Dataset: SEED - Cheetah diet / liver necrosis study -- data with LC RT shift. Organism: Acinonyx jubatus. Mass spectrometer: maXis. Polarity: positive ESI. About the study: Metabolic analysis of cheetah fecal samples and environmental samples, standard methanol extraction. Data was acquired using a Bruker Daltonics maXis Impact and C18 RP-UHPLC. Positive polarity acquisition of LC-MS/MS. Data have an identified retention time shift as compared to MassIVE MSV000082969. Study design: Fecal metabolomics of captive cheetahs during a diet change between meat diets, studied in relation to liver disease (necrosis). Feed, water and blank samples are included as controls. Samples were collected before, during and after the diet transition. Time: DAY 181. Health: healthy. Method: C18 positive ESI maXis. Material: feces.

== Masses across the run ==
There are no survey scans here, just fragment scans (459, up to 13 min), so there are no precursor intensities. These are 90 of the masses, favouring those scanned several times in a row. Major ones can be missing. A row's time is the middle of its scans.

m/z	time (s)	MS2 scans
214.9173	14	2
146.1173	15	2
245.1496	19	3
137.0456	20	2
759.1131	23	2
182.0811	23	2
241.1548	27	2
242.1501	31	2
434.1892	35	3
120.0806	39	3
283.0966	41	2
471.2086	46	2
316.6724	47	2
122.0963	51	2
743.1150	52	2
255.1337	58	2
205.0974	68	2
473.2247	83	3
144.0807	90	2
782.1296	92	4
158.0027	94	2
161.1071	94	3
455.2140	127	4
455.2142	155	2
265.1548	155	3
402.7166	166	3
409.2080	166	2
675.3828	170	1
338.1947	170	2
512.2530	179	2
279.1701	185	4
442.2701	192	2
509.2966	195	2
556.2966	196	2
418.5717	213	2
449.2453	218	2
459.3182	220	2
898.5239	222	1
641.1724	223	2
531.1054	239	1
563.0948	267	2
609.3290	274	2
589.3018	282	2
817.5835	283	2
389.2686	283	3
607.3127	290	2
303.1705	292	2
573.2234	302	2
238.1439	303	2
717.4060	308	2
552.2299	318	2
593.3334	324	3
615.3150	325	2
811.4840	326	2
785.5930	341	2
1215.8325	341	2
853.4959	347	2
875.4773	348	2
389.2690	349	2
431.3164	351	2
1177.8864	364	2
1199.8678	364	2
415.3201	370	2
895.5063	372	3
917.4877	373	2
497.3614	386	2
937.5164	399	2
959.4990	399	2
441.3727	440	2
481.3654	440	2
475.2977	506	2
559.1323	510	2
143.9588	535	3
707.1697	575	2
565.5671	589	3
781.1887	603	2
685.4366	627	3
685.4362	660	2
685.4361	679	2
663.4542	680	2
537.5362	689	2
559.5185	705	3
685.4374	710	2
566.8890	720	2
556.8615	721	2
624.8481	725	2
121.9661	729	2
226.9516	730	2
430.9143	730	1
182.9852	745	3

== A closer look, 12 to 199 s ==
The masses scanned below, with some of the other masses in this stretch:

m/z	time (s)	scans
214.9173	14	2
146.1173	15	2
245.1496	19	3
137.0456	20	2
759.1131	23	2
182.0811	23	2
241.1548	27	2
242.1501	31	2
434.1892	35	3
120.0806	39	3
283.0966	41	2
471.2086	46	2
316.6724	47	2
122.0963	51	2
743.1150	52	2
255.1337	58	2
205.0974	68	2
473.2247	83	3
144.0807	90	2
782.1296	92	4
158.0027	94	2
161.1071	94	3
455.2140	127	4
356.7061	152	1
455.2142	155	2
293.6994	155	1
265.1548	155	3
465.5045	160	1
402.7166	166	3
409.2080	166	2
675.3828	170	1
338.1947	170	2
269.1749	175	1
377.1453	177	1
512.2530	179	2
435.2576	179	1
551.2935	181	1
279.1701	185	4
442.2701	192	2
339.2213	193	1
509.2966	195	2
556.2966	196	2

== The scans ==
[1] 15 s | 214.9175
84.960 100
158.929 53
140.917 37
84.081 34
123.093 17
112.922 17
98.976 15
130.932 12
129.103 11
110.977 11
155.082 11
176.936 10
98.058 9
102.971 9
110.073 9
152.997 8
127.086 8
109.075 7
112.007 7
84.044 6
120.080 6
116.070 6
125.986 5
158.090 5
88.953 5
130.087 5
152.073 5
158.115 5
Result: Neutral losses: C2H2O3 to 140.917.

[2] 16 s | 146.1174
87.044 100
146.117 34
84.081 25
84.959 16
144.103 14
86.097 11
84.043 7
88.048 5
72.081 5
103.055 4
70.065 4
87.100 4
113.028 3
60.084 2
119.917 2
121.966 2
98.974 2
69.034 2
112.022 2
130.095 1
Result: Composition C7H16NO2+; not identified further. This scan alone may not settle the call.
Annotated peaks: 146.117: C7H16NO2+ (precursor) | 87.044: C4H7O2+ (loss of C3H9N) | 86.097: C5H12N+ (loss of C2H4O2) | 84.081: C5H10N+ (loss of C2H6O2) | 84.043: C4H6NO+ | 72.081: C4H10N+ (loss of C3H6O2)

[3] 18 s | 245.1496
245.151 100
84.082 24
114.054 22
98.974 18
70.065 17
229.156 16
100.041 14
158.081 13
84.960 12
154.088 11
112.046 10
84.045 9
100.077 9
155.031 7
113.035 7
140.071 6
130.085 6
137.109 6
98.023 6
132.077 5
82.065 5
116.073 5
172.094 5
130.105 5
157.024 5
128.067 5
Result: Composition C11H21N2O4+; not identified further. This scan alone may not settle the call.

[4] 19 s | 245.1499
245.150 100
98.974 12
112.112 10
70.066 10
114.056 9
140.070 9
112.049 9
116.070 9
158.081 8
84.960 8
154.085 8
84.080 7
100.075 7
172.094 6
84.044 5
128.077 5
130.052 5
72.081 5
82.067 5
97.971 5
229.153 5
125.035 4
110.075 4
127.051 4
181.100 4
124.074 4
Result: Composition C11H21N2O4+; not identified further.

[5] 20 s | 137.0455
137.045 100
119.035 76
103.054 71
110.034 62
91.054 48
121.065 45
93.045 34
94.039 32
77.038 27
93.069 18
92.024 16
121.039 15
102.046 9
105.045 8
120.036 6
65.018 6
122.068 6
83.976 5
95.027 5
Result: [M+H]+ of C5H4N4O, probably Hypoxanthine, Oc1ncnc2nc[nH]c12.

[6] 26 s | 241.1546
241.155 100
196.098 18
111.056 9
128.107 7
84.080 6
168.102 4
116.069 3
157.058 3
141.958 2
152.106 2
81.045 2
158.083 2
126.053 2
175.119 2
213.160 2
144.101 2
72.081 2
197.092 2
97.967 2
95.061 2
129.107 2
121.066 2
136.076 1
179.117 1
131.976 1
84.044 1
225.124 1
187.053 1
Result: Tentative composition C12H21N2O3+.

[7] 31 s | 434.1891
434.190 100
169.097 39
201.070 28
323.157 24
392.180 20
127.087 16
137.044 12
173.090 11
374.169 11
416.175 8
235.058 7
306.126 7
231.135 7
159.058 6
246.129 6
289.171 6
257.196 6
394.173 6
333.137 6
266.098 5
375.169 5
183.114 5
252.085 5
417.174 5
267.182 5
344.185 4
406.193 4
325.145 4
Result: Ion C17H32N5O4S2+, likely [M+H]+ of C17H31N5O4S2; structure open. This scan alone may not settle the call.
Annotated peaks: 434.190: C17H32N5O4S2+ (precursor) | 406.193: C16H32N5O3S2+ (loss of CO) | 333.137: C16H21N4O2S+ | 325.145: C15H23N3O3S+• | 323.157: C12H27N4O2S2+ | 306.126: C15H20N3O2S+ | 266.098: C9H20N3O2S2+ | 257.196: C12H25N4O2+ | 169.097: C8H13N2O2+ | 159.058: C6H11N2OS+ | 127.087: C6H11N2O+

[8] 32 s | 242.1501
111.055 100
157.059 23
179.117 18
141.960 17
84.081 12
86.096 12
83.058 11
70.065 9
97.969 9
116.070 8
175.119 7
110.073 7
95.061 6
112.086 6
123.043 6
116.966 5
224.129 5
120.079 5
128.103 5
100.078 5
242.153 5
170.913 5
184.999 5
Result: [M+H]+ of C11H19N3O3; best candidate, uncertain: leuhistin, CC(C)CC(N)C(O)(Cc1c[nH]cn1)C(=O)O.
Annotated peaks: 116.070: C5H10NO2+ | 112.086: C5H10N3+ | 111.055: C5H7N2O+ | 86.096: C5H12N+ | 84.081: C5H10N+ | 70.065: C4H8N+
Candidates for C11H19N3O3 [M+H]+, with the chance of each: leuhistin, CC(C)CC(N)C(O)(Cc1c[nH]cn1)C(=O)O: 0.57 | none of these: 0.43

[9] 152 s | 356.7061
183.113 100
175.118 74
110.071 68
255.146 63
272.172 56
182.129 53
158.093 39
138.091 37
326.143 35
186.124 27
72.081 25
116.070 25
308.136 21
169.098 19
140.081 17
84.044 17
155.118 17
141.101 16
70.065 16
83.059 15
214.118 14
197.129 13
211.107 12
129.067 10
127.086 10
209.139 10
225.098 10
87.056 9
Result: Fragments with one fitting formula: 155.118 C8H15N2O+, 140.081 C6H10N3O+, 138.091 C8H12NO+, 127.086 C6H11N2O+, 116.070 C5H10NO2+, 110.071 C5H8N3+, 84.044 C4H6NO+, 72.081 C4H10N+, 70.065 C4H8N+. Possible markers: 110.071 (histidine immonium), 84.044 (glutamate or glutamine fragment), 70.065 (proline immonium).

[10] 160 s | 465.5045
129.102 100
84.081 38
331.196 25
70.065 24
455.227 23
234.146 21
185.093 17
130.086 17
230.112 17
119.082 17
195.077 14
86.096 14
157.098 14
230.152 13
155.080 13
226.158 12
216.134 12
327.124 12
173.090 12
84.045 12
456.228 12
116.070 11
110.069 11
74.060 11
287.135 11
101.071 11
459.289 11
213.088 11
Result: Fragments with one fitting formula: 130.086 C6H12NO2+, 119.082 C4H11N2O2+, 116.070 C5H10NO2+, 101.071 C4H9N2O+, 84.081 C5H10N+, 84.045 C4H6NO+, 74.060 C3H8NO+, 70.065 C4H8N+. Possible markers: 84.081 (lysine or pipecolate immonium), 70.065 (proline immonium).

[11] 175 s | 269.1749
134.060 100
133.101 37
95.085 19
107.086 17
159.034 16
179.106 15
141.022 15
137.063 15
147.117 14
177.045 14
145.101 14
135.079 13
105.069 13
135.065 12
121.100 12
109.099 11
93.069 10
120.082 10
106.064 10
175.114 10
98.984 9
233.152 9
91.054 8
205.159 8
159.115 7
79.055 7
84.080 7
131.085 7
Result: Fragments with one fitting formula: 147.117 C11H15+, 133.101 C10H13+, 107.086 C8H11+, 105.069 C8H9+, 91.054 C7H7+, 84.080 C5H10N+, 79.055 C6H7+.

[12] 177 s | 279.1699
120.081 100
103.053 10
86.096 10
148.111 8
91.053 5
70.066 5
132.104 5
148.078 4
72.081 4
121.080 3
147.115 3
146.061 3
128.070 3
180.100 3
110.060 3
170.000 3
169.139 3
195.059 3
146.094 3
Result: Ion C15H23N2O3+, likely [M+H]+ of C15H22N2O3; structure open. Class: Carboxylic acids and derivatives. This scan alone may not settle the call.
Annotated peaks: 148.111: C10H14N+ | 120.081: C8H10N+ | 103.053: C8H7+ | 86.096: C5H12N+

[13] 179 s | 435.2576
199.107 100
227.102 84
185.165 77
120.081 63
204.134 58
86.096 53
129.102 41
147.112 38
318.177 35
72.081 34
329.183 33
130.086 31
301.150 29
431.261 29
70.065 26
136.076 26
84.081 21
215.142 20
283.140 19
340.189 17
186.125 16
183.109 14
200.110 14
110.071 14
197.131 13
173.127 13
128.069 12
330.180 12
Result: Fragments with one fitting formula: 147.112 C6H15N2O2+, 136.076 C8H10NO+, 130.086 C6H12NO2+, 129.102 C6H13N2O+, 120.081 C8H10N+, 110.071 C5H8N3+, 86.096 C5H12N+, 84.081 C5H10N+, 72.081 C4H10N+, 70.065 C4H8N+. Possible markers: 136.076 (tyrosine immonium), 120.081 (phenylalanine immonium), 86.096 (leucine or isoleucine immonium).

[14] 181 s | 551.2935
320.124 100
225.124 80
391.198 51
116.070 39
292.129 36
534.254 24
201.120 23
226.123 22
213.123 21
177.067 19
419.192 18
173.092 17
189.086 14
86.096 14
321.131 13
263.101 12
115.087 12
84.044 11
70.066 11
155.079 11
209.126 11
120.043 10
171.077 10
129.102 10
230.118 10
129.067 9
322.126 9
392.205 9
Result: Fragments with one fitting formula: 173.092 C7H13N2O3+, 171.077 C7H11N2O3+, 129.102 C6H13N2O+, 86.096 C5H12N+, 84.044 C4H6NO+.

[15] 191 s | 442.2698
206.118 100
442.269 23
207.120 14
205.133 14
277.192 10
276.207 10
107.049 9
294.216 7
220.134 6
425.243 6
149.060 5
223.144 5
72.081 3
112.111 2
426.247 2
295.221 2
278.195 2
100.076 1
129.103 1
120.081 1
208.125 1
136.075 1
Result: Ion C25H36N3O4+, likely [M+H]+ of C25H35N3O4; structure open. Class: Phenols.
Annotated peaks: 442.269: C25H36N3O4+ (precursor) | 425.243: C25H33N2O4+ (loss of NH3) | 276.207: C16H26N3O+ | 223.144: C12H19N2O2+ | 206.118: C12H16NO2+ | 205.133: C12H17N2O+ | 149.060: C9H9O2+ | 107.049: C7H7O+
Candidates for C25H35N3O4 [M+H]+, with the chance of each: NCCCCN(CCCNC(=O)CCc1ccc(O)cc1)C(=O)CCc1ccc(O)cc1 (in silico): 0.11 | O=C(CCc1ccc(O)cc1)NCCCCNCCCNC(=O)CCc1ccc(O)cc1 (in silico): 0.05 | none of these: 0.84

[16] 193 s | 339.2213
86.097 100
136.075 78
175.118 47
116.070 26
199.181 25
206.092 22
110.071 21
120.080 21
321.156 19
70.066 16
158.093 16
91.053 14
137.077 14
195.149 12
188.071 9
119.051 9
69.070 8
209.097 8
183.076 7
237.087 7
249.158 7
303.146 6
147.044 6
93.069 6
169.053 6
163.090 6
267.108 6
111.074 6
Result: Fragments with one fitting formula: 136.075 C8H10NO+, 120.080 C8H10N+, 110.071 C5H8N3+, 93.069 C7H9+, 86.097 C5H12N+, 69.070 C5H9+. Possible markers: 136.075 (tyrosine immonium), 120.080 (phenylalanine immonium), 110.071 (histidine immonium).

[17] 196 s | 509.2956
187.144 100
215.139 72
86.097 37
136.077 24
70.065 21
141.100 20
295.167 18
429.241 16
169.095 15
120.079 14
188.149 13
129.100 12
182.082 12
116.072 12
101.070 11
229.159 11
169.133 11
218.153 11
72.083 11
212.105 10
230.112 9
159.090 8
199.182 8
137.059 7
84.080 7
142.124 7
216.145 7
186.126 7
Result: Ion C25H41N4O7+, likely [M+H]+ of C25H40N4O7; structure open.
Annotated peaks: 229.159: C16H21O+ | 218.153: C14H20NO+ | 215.139: C10H19N2O3+ | 187.144: C9H19N2O2+ | 182.082: C9H12NO3+ | 169.133: C9H17N2O+ | 101.070: C4H9N2O+ | 86.097: C5H12N+ | 84.080: C5H10N+ | 70.065: C4H8N+

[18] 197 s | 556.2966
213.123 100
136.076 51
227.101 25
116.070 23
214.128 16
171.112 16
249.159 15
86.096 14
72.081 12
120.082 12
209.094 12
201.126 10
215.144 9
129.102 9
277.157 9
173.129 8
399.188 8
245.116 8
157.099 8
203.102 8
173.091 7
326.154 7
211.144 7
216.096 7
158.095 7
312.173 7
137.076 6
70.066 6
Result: Ion C25H42N5O9+, likely [M+H]+ of C25H41N5O9; structure open. This scan alone may not settle the call.
Annotated peaks: 399.188: C17H27N4O7+ | 249.159: C14H21N2O2+ | 227.101: C8H13N5O3+• | 213.123: C10H17N2O3+ | 211.144: C11H19N2O2+ | 209.094: C13H11N3+• | 203.102: C8H15N2O4+ | 173.129: C8H17N2O2+ | 171.112: C8H15N2O2+ | 136.076: C8H10NO+ | 129.102: C6H13N2O+ | 120.082: C8H10N+ | 116.070: C5H10NO2+ | 86.096: C5H12N+ | 72.081: C4H10N+
Candidates for C25H41N5O9 [M+H]+, with the chance of each: CC(=O)NC(C(=O)NC(C(=O)NC(C(=O)N1CCCC1C(=O)N1CCCC1C(=O)O)C(C)C)C(C)O)C(C)O (in silico): 0.19 | none of these: 0.81

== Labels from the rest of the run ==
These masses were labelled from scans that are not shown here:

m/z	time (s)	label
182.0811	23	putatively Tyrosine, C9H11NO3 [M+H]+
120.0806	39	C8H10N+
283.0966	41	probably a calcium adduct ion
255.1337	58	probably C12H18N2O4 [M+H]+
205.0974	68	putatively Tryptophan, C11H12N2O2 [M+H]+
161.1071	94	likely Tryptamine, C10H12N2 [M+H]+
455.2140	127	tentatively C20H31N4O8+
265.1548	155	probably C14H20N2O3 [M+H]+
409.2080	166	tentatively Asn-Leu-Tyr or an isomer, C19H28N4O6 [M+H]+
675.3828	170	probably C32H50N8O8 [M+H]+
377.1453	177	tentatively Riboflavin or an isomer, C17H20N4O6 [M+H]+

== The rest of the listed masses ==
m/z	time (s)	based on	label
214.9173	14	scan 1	unknown
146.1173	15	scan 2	probably C7H16NO2+
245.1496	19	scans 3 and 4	probably C11H21N2O4+
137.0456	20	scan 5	likely Hypoxanthine, C5H4N4O [M+H]+
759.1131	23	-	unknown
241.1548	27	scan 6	tentatively C12H21N2O3+
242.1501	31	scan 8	tentatively leuhistin, C11H19N3O3 [M+H]+
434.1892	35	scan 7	probably C17H31N5O4S2 [M+H]+
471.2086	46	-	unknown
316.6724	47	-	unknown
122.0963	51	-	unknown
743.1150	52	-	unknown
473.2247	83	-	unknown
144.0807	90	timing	probably [M+H-NH3]+ of the molecule that gives 161.1071 (likely Tryptamine)
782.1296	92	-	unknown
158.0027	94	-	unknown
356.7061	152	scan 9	unknown
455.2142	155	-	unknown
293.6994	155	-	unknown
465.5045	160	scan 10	unknown
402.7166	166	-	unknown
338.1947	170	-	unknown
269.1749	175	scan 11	unknown
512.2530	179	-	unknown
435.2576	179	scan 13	unknown
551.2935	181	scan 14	unknown
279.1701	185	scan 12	probably C15H22N2O3 [M+H]+
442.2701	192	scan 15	probably C25H35N3O4 [M+H]+
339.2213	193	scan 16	unknown
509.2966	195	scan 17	probably C25H40N4O7 [M+H]+
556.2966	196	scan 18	probably C25H41N5O9 [M+H]+

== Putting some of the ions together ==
- At 94 s, 2 masses probably come from one molecule, likely Tryptamine (C10H12N2): 161.1071 [M+H]+ and 144.0807 [M+H-NH3]+.